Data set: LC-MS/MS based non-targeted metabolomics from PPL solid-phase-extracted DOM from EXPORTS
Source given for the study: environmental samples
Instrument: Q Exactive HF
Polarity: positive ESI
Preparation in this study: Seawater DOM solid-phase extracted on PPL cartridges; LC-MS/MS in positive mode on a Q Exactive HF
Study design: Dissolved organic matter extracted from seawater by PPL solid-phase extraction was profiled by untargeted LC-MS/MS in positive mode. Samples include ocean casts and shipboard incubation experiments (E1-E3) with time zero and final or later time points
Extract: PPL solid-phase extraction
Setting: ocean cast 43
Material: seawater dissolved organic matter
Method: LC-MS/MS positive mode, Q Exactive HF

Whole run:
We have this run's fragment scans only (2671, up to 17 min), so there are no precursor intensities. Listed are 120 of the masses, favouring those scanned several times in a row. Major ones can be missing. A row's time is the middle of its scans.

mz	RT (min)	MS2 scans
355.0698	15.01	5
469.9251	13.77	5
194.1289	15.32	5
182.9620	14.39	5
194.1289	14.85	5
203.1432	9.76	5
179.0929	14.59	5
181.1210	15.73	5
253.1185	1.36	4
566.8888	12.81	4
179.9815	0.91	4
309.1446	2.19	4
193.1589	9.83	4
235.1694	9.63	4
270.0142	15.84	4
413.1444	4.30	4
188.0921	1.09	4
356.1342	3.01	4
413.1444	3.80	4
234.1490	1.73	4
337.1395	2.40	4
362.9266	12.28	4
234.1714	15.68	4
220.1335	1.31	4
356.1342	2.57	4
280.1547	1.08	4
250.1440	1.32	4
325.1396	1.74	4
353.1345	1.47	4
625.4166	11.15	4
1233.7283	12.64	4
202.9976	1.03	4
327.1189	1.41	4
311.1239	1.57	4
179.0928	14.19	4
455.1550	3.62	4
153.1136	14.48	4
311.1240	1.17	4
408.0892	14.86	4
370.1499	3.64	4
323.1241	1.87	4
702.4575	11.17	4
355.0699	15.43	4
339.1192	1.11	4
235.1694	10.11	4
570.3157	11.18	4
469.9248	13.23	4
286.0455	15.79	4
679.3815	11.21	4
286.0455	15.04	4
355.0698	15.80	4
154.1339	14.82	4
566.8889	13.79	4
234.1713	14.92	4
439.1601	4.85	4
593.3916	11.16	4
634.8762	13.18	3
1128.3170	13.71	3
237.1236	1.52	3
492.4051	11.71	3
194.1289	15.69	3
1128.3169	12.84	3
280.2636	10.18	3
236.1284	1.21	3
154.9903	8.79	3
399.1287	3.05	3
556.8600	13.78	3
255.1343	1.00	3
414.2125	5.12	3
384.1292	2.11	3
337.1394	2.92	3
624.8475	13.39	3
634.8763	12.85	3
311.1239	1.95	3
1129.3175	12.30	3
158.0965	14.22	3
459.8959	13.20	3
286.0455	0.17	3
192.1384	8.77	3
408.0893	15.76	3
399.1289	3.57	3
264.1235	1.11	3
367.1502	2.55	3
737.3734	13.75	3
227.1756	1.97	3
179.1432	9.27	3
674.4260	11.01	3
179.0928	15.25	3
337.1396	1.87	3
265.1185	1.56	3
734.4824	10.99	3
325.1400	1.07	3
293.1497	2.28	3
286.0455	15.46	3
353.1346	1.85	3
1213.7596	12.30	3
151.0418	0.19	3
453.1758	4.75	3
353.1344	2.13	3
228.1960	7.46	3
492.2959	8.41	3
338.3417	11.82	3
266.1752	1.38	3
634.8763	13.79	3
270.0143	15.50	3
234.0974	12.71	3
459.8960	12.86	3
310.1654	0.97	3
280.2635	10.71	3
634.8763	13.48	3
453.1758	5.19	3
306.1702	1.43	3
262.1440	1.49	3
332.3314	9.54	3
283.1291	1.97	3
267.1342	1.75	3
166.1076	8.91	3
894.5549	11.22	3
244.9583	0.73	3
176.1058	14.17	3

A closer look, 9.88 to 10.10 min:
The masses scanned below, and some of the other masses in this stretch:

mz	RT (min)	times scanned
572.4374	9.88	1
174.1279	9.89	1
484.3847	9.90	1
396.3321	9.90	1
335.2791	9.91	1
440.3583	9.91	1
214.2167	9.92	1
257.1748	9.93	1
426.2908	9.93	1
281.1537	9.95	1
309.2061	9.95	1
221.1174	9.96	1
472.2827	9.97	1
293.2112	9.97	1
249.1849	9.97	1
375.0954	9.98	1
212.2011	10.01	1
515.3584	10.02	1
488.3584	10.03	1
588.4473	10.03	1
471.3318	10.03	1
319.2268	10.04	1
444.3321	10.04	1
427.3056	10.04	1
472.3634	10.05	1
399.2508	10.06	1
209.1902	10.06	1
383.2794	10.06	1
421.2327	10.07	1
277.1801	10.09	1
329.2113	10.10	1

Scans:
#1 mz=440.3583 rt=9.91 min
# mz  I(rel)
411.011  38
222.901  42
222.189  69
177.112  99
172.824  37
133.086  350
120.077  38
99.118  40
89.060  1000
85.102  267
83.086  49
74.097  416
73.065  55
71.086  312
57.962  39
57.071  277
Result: The ion is C22H50NO7+. (p = 1.00). Class: Organooxygen compounds.
Peak formulas, by exact mass: 177.112 C8H17O4+; 133.086 C6H13O3+; 89.060 C4H9O2+; 85.102 C6H13+; 83.086 C6H11+; 73.065 C4H9O+; 71.086 C5H11+; 57.071 C4H9+

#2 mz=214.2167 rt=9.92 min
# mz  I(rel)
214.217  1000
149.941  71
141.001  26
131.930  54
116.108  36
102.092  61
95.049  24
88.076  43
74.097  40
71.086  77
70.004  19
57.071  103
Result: Ion C13H28NO+, likely [M+H]+ of C13H27NO; structure open. (p = 0.97). Class: Fatty Acyls.
Peak formulas, by exact mass: 214.217 precursor; 116.108 C6H14NO+; 102.092 C5H12NO+; 88.076 C4H10NO+; 74.097 C4H12N+; 71.086 C5H11+; 57.071 C4H9+
Structure candidates for C13H27NO [M+H]+, most likely first: N-methyldodecanamide, CCCCCCCCCCCC(=O)NC: 48%; Tridecanamide, CCCCCCCCCCCCC(N)=O: 4%; not listed: 48%

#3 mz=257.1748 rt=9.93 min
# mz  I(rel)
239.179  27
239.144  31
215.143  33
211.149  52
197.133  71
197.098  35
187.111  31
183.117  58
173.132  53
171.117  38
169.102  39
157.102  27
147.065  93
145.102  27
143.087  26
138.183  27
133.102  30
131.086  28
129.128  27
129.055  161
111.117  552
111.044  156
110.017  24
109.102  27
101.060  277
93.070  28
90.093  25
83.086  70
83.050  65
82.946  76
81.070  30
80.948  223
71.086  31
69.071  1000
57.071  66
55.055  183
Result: The ion is C14H25O4+. (p = 1.00).
Peak formulas, by exact mass: 173.132 C13H17+; 147.065 C6H11O4+; 129.055 C6H9O3+; 111.117 C8H15+; 111.044 C6H7O2+; 101.060 C5H9O2+; 83.086 C6H11+; 83.050 C5H7O+; 69.071 C5H9+; 57.071 C4H9+; 55.055 C4H7+
Structure candidates for C14H24O4 [M+H]+, most likely first: 6-[(Z)-oct-3-enoxy]-6-oxohexanoic acid, CCCCC=CCCOC(=O)CCCCC(=O)O: 8%; 1,8-dioxacyclohexadecane-2,7-dione, O=C1CCCCC(=O)OCCCCCCCCO1: 4%; not listed: 88%

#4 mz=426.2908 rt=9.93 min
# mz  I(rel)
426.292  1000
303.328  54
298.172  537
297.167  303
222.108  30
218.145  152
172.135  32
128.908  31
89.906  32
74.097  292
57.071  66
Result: Best ion formula, uncertain: C22H42NaO6+. What was isolated is the M+1 isotope of that ion.

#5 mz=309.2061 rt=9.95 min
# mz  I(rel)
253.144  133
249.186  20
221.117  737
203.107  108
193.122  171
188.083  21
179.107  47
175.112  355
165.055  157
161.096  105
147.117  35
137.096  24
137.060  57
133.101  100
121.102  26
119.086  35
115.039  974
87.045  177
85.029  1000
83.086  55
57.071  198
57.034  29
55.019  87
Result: Ion C18H29O4+, likely [M+H]+ of C18H28O4; structure open. (p = 0.84).
Peak formulas, by exact mass: 253.144 C14H21O4+; 221.117 C13H17O3+; 193.122 C12H17O2+; 179.107 C11H15O2+; 175.112 C12H15O+; 165.055 C9H9O3+; 161.096 C11H13O+; 137.060 C8H9O2+; 133.101 C10H13+; 115.039 C5H7O3+; 87.045 C4H7O2+; 85.029 C4H5O2+; 83.086 C6H11+; 57.071 C4H9+; 55.019 C3H3O+

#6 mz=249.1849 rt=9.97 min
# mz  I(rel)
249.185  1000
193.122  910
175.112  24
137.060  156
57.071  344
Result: [M+H]+ of C16H24O2, probably 3',5'-Bis(tert-butyl)-4'-hydroxyacetophenone, CC(=O)c1cc(C(C)(C)C)c(O)c(C(C)(C)C)c1. (p = 0.76).
Peak formulas, by exact mass: 249.185 precursor; 193.122 C12H17O2+ from *c1cc(C(C)=O)cc(C(C)(C)C)c1O; 137.060 C8H9O2+; 57.071 C4H9+ from *C(C)(C)C
Structure candidates for C16H24O2 [M+H]+, most likely first: 3',5'-Bis(tert-butyl)-4'-hydroxyacetophenone, CC(=O)c1cc(C(C)(C)C)c(O)c(C(C)(C)C)c1: 76%; 1-(3,5-ditert-butyl-2-hydroxyphenyl)ethanone, CC(=O)c1cc(C(C)(C)C)cc(C(C)(C)C)c1O: 3%; 7-tert-butyl-2,2,8-trimethyl-3,4-dihydrochromen-6-ol, Cc1c2c(cc(O)c1C(C)(C)C)CCC(C)(C)O2: 3%; not listed: 18%

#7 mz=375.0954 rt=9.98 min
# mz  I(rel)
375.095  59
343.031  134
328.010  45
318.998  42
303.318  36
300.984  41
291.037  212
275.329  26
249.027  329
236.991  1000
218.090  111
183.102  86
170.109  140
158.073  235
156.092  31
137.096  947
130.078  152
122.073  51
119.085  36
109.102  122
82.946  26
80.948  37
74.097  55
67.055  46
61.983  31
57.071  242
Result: Low-mass fragments fit 137.096 C9H13O+, 109.102 C8H13+, 74.097 C4H12N+, 57.071 C4H9+.

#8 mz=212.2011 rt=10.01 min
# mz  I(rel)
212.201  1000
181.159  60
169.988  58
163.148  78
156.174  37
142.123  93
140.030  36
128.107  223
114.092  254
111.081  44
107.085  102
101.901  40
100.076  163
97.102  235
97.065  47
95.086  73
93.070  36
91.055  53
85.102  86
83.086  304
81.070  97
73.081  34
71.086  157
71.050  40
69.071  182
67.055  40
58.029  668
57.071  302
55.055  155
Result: The ion is C13H26NO+. (p = 1.00).
Peak formulas, by exact mass: 212.201 precursor; 181.159 C12H21O+; 163.148 C12H19+; 156.174 C10H22N+; 142.123 C8H16NO+; 128.107 C7H14NO+; 114.092 C6H12NO+; 111.081 C7H11O+; 107.085 C8H11+; 100.076 C5H10NO+; 97.102 C7H13+; 97.065 C6H9O+; 95.086 C7H11+; 93.070 C7H9+; 91.055 C7H7+; 85.102 C6H13+; 83.086 C6H11+; 81.070 C6H9+; 71.086 C5H11+; 71.050 C4H7O+; 69.071 C5H9+; 67.055 C5H7+; 58.029 C2H4NO+; 57.071 C4H9+; 55.055 C4H7+

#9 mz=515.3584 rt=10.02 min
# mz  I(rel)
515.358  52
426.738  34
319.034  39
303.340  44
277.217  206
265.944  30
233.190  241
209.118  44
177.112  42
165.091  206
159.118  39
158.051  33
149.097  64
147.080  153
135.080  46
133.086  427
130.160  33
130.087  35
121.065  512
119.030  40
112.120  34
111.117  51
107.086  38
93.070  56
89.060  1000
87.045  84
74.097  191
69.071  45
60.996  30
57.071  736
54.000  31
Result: [M+H]+ of C28H50O8, probably CC(C)(C)CC(C)(C)c1ccc(OCCOCCOCCOCCOCCOCCOCCO)cc1. (p = 0.71). Class: Benzene and substituted derivatives.
Peak formulas, by exact mass: 515.358 precursor; 277.217 C18H29O2+ from *CCOCCOc1ccc(C(C)(C)CC(C)(C)C)cc1; 233.190 C16H25O+ from *CCOc1ccc(C(C)(C)CC(C)(C)C)cc1; 209.118 C12H17O3+; 165.091 C10H13O2+; 149.097 C10H13O+; 147.080 C10H11O+; 135.080 C9H11O+; 121.065 C8H9O+; 111.117 C8H15+; 93.070 C7H9+; 87.045 C4H7O2+; 69.071 C5H9+; 57.071 C4H9+ from *C(C)(C)C
Structure candidates for C28H50O8 [M+H]+, most likely first: CC(C)(C)CC(C)(C)c1ccc(OCCOCCOCCOCCOCCOCCOCCO)cc1: 71%; not listed: 29%

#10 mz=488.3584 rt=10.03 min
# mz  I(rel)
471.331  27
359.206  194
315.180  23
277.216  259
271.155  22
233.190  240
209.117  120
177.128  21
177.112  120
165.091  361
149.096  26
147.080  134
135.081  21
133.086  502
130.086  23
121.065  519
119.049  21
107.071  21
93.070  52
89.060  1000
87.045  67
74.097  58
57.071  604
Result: [M+NH4]+ of C26H46O7, probably CC(C)(C)CC(C)(C)c1ccc(OCCOCCOCCOCCOCCOCCO)cc1. (p = 0.78). Class: Benzene and substituted derivatives.
Peak formulas, by exact mass: 233.190 C16H25O+ from *CCOc1ccc(C(C)(C)CC(C)(C)C)cc1; 209.117 C12H17O3+; 165.091 C10H13O2+; 147.080 C10H11O+; 121.065 C8H9O+; 93.070 C7H9+; 87.045 C4H7O2+; 57.071 C4H9+ from *C(C)(C)C
Structure candidates for C26H46O7 [M+NH4]+, most likely first: CC(C)(C)CC(C)(C)c1ccc(OCCOCCOCCOCCOCCOCCO)cc1: 78%; not listed: 22%

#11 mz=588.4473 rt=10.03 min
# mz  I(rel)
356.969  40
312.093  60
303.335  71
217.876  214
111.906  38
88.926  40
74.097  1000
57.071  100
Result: Tentative formulas, best first: C32H62NO8+ 0.39. Low-mass fragments fit 74.097 C4H12N+, 57.071 C4H9+.

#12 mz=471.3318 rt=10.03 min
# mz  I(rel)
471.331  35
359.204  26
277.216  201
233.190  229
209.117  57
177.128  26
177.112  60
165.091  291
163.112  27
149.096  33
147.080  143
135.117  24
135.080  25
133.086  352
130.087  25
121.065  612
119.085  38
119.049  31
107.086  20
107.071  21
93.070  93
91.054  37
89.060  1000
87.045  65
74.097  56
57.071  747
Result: Comes out with scan 10, and the two masses fit one molecule, C26H46O7, as [M+NH4]+ there and [M+H]+ here. [M+H]+ of C26H46O7, probably CC(C)(C)CC(C)(C)c1ccc(OCCOCCOCCOCCOCCOCCO)cc1. (p = 0.77). Class: Benzene and substituted derivatives.
Peak formulas, by exact mass: 471.331 precursor; 277.216 C18H29O2+ from *CCOCCOc1ccc(C(C)(C)CC(C)(C)C)cc1; 233.190 C16H25O+ from *CCOc1ccc(C(C)(C)CC(C)(C)C)cc1; 209.117 C12H17O3+; 165.091 C10H13O2+; 147.080 C10H11O+; 121.065 C8H9O+; 93.070 C7H9+; 87.045 C4H7O2+; 57.071 C4H9+ from *C(C)(C)C
Structure candidates for C26H46O7 [M+H]+, most likely first: CC(C)(C)CC(C)(C)c1ccc(OCCOCCOCCOCCOCCOCCO)cc1: 77%; not listed: 23%

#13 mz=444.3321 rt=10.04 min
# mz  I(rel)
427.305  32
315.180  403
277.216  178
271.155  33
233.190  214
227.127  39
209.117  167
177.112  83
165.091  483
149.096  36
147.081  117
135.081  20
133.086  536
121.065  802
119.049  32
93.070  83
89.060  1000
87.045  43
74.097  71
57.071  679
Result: [M+NH4]+ of C24H42O6, probably CC(C)(C)CC(C)(C)c1ccc(OCCOCCOCCOCCOCCO)cc1. (p = 0.77). Class: Benzene and substituted derivatives.
Peak formulas, by exact mass: 233.190 C16H25O+ from *CCOc1ccc(C(C)(C)CC(C)(C)C)cc1; 209.117 C12H17O3+; 165.091 C10H13O2+; 147.081 C10H11O+; 121.065 C8H9O+; 93.070 C7H9+; 87.045 C4H7O2+; 57.071 C4H9+ from *C(C)(C)C
Structure candidates for C24H42O6 [M+NH4]+, most likely first: CC(C)(C)CC(C)(C)c1ccc(OCCOCCOCCOCCOCCO)cc1: 77%; not listed: 23%

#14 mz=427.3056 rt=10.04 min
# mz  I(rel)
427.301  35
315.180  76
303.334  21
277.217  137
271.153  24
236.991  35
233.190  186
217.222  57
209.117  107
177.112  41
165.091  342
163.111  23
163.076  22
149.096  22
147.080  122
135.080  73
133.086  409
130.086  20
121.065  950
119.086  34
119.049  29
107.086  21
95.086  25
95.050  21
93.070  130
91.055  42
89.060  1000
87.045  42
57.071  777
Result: Appears at about the same time as scan 13, and together they fit one molecule, C24H42O6, as [M+NH4]+ there and [M+H]+ here. [M+H]+ of C24H42O6; best candidate, uncertain: CC(C)(C)CC(C)(C)c1ccc(OCCOCCOCCOCCOCCO)cc1. (p = 0.69). Class: Benzene and substituted derivatives.
Peak formulas, by exact mass: 315.180 C16H27O6+; 277.217 C18H29O2+; 233.190 C16H25O+; 209.117 C12H17O3+; 165.091 C10H13O2+; 147.080 C10H11O+; 135.080 C9H11O+; 121.065 C8H9O+; 93.070 C7H9+; 91.055 C7H7+; 87.045 C4H7O2+; 57.071 C4H9+
Structure candidates for C24H42O6 [M+H]+, most likely first: CC(C)(C)CC(C)(C)c1ccc(OCCOCCOCCOCCOCCO)cc1: 69%; not listed: 31%

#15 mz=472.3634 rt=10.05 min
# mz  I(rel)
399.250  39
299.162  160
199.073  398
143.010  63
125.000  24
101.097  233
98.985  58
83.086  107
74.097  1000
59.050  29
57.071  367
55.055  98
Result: Low-mass fragments fit 101.097 C6H13O+, 83.086 C6H11+, 74.097 C4H12N+.

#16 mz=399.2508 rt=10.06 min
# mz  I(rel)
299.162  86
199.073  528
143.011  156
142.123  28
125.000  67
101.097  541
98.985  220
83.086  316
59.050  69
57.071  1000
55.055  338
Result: Level 2: Tri(butoxyethyl)phosphate | C18H39O7P | [M+H]+ | CCCCOCCOP(=O)(OCCOCCCC)OCCOCCCC. Compound class: Organic acids and derivatives > Organic phosphoric acids and derivatives.
Peak formulas, by exact mass: 299.162 C12H28O6P+; 199.073 C6H16O5P+; 143.011 C2H8O5P+; 125.000 C2H6O4P+; 101.097 C6H13O+; 98.985 H4O4P+; 83.086 C6H11+; 59.050 C3H7O+; 57.071 C4H9+; 55.055 C4H7+

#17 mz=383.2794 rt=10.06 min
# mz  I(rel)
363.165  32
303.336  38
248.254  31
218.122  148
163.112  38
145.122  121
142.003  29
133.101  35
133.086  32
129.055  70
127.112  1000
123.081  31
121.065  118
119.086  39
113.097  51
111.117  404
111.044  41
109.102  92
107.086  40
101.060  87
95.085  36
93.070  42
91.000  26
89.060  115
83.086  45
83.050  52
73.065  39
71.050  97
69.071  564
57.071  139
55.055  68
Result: Best ion formula, uncertain: C22H39O5+. (p = 0.58).
Peak formulas, by exact mass: 145.122 C8H17O2+; 129.055 C6H9O3+; 127.112 C8H15O+; 121.065 C8H9O+; 113.097 C7H13O+; 111.117 C8H15+; 111.044 C6H7O2+; 109.102 C8H13+; 107.086 C8H11+; 101.060 C5H9O2+; 93.070 C7H9+; 83.086 C6H11+; 83.050 C5H7O+; 71.050 C4H7O+; 69.071 C5H9+; 57.071 C4H9+; 55.055 C4H7+

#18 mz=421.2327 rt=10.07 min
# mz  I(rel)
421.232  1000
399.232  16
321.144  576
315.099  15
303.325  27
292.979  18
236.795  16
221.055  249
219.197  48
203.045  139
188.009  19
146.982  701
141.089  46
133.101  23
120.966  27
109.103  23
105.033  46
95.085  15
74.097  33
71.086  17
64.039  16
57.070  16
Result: Comes out with scan 16, and the two masses fit one molecule, C18H39O7P, as [M+H]+ there and [M+Na]+ here. That would make the ion C18H39NaO7P+.
Peak formulas, by exact mass: 421.232 precursor; 321.144 C12H27NaO6P+; 221.055 C6H15NaO5P+; 219.197 C12H27O3+; 203.045 C6H13NaO4P+; 146.982 C2H5NaO4P+; 141.089 C6H14NaO2+; 105.033 C7H5O+
Structure candidates for C18H39O7P [M+Na]+, most likely first: Tri(butoxyethyl)phosphate, CCCCOCCOP(=O)(OCCOCCCC)OCCOCCCC: 17%; not listed: 83%

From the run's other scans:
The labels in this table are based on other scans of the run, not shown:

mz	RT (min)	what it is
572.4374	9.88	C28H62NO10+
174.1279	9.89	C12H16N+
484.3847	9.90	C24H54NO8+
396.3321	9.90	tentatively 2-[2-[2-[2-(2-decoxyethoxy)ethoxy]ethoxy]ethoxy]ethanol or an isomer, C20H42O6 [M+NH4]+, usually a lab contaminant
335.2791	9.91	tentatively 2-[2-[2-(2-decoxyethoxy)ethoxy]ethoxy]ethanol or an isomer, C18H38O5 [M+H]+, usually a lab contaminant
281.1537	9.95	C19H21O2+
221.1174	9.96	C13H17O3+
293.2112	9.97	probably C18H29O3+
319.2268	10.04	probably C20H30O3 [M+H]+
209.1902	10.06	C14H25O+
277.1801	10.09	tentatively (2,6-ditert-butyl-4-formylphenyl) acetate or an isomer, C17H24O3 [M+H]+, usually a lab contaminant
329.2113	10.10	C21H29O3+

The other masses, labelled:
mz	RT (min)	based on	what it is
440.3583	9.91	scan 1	C22H50NO7+
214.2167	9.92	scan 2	probably C13H27NO [M+H]+
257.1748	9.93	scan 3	C14H25O4+
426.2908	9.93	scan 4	perhaps an isotope peak of C22H42NaO6+
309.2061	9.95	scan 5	probably C18H28O4 [M+H]+
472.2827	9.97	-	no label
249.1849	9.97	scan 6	likely 3',5'-Bis(tert-butyl)-4'-hydroxyacetophenone, C16H24O2 [M+H]+, usually a lab contaminant
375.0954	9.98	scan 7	no label
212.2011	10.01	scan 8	C13H26NO+
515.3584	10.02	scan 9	likely CC(C)(C)CC(C)(C)c1ccc(OCCOCCOCCOCCOCCOCCOCCO)cc1, C28H50O8 [M+H]+, usually a lab contaminant
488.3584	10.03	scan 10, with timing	probably [M+NH4]+ of the molecule that gives 471.3318 (C26H46O7), usually a lab contaminant
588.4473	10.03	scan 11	no label
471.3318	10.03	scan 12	likely CC(C)(C)CC(C)(C)c1ccc(OCCOCCOCCOCCOCCOCCO)cc1, C26H46O7 [M+H]+, usually a lab contaminant
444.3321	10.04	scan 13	likely CC(C)(C)CC(C)(C)c1ccc(OCCOCCOCCOCCOCCO)cc1, C24H42O6 [M+NH4]+, usually a lab contaminant
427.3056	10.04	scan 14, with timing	probably [M+H]+ of the molecule that gives 444.3321 (likely CC(C)(C)CC(C)(C)c1ccc(OCCOCCOCCOCCOCCO)cc1), usually a lab contaminant
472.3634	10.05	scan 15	no label
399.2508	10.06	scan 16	putatively Tri(butoxyethyl)phosphate, C18H39O7P [M+H]+, usually a lab contaminant
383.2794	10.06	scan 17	tentatively C22H39O5+
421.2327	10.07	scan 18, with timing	probably [M+Na]+ of the molecule that gives 399.2508 (putatively Tri(butoxyethyl)phosphate), usually a lab contaminant

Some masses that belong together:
- At 10.03 min, 2 masses probably come from one molecule, likely CC(C)(C)CC(C)(C)c1ccc(OCCOCCOCCOCCOCCOCCO)cc1 (C26H46O7), usually a lab contaminant: 471.3318 [M+H]+ and 488.3584 [M+NH4]+.
- At 10.04 min, 2 masses probably come from one molecule, likely CC(C)(C)CC(C)(C)c1ccc(OCCOCCOCCOCCOCCO)cc1 (C24H42O6), usually a lab contaminant: 444.3321 [M+NH4]+ and 427.3056 [M+H]+.
- At 10.06 min, 2 masses probably come from one molecule, putatively Tri(butoxyethyl)phosphate (C18H39O7P), usually a lab contaminant: 399.2508 [M+H]+ and 421.2327 [M+Na]+.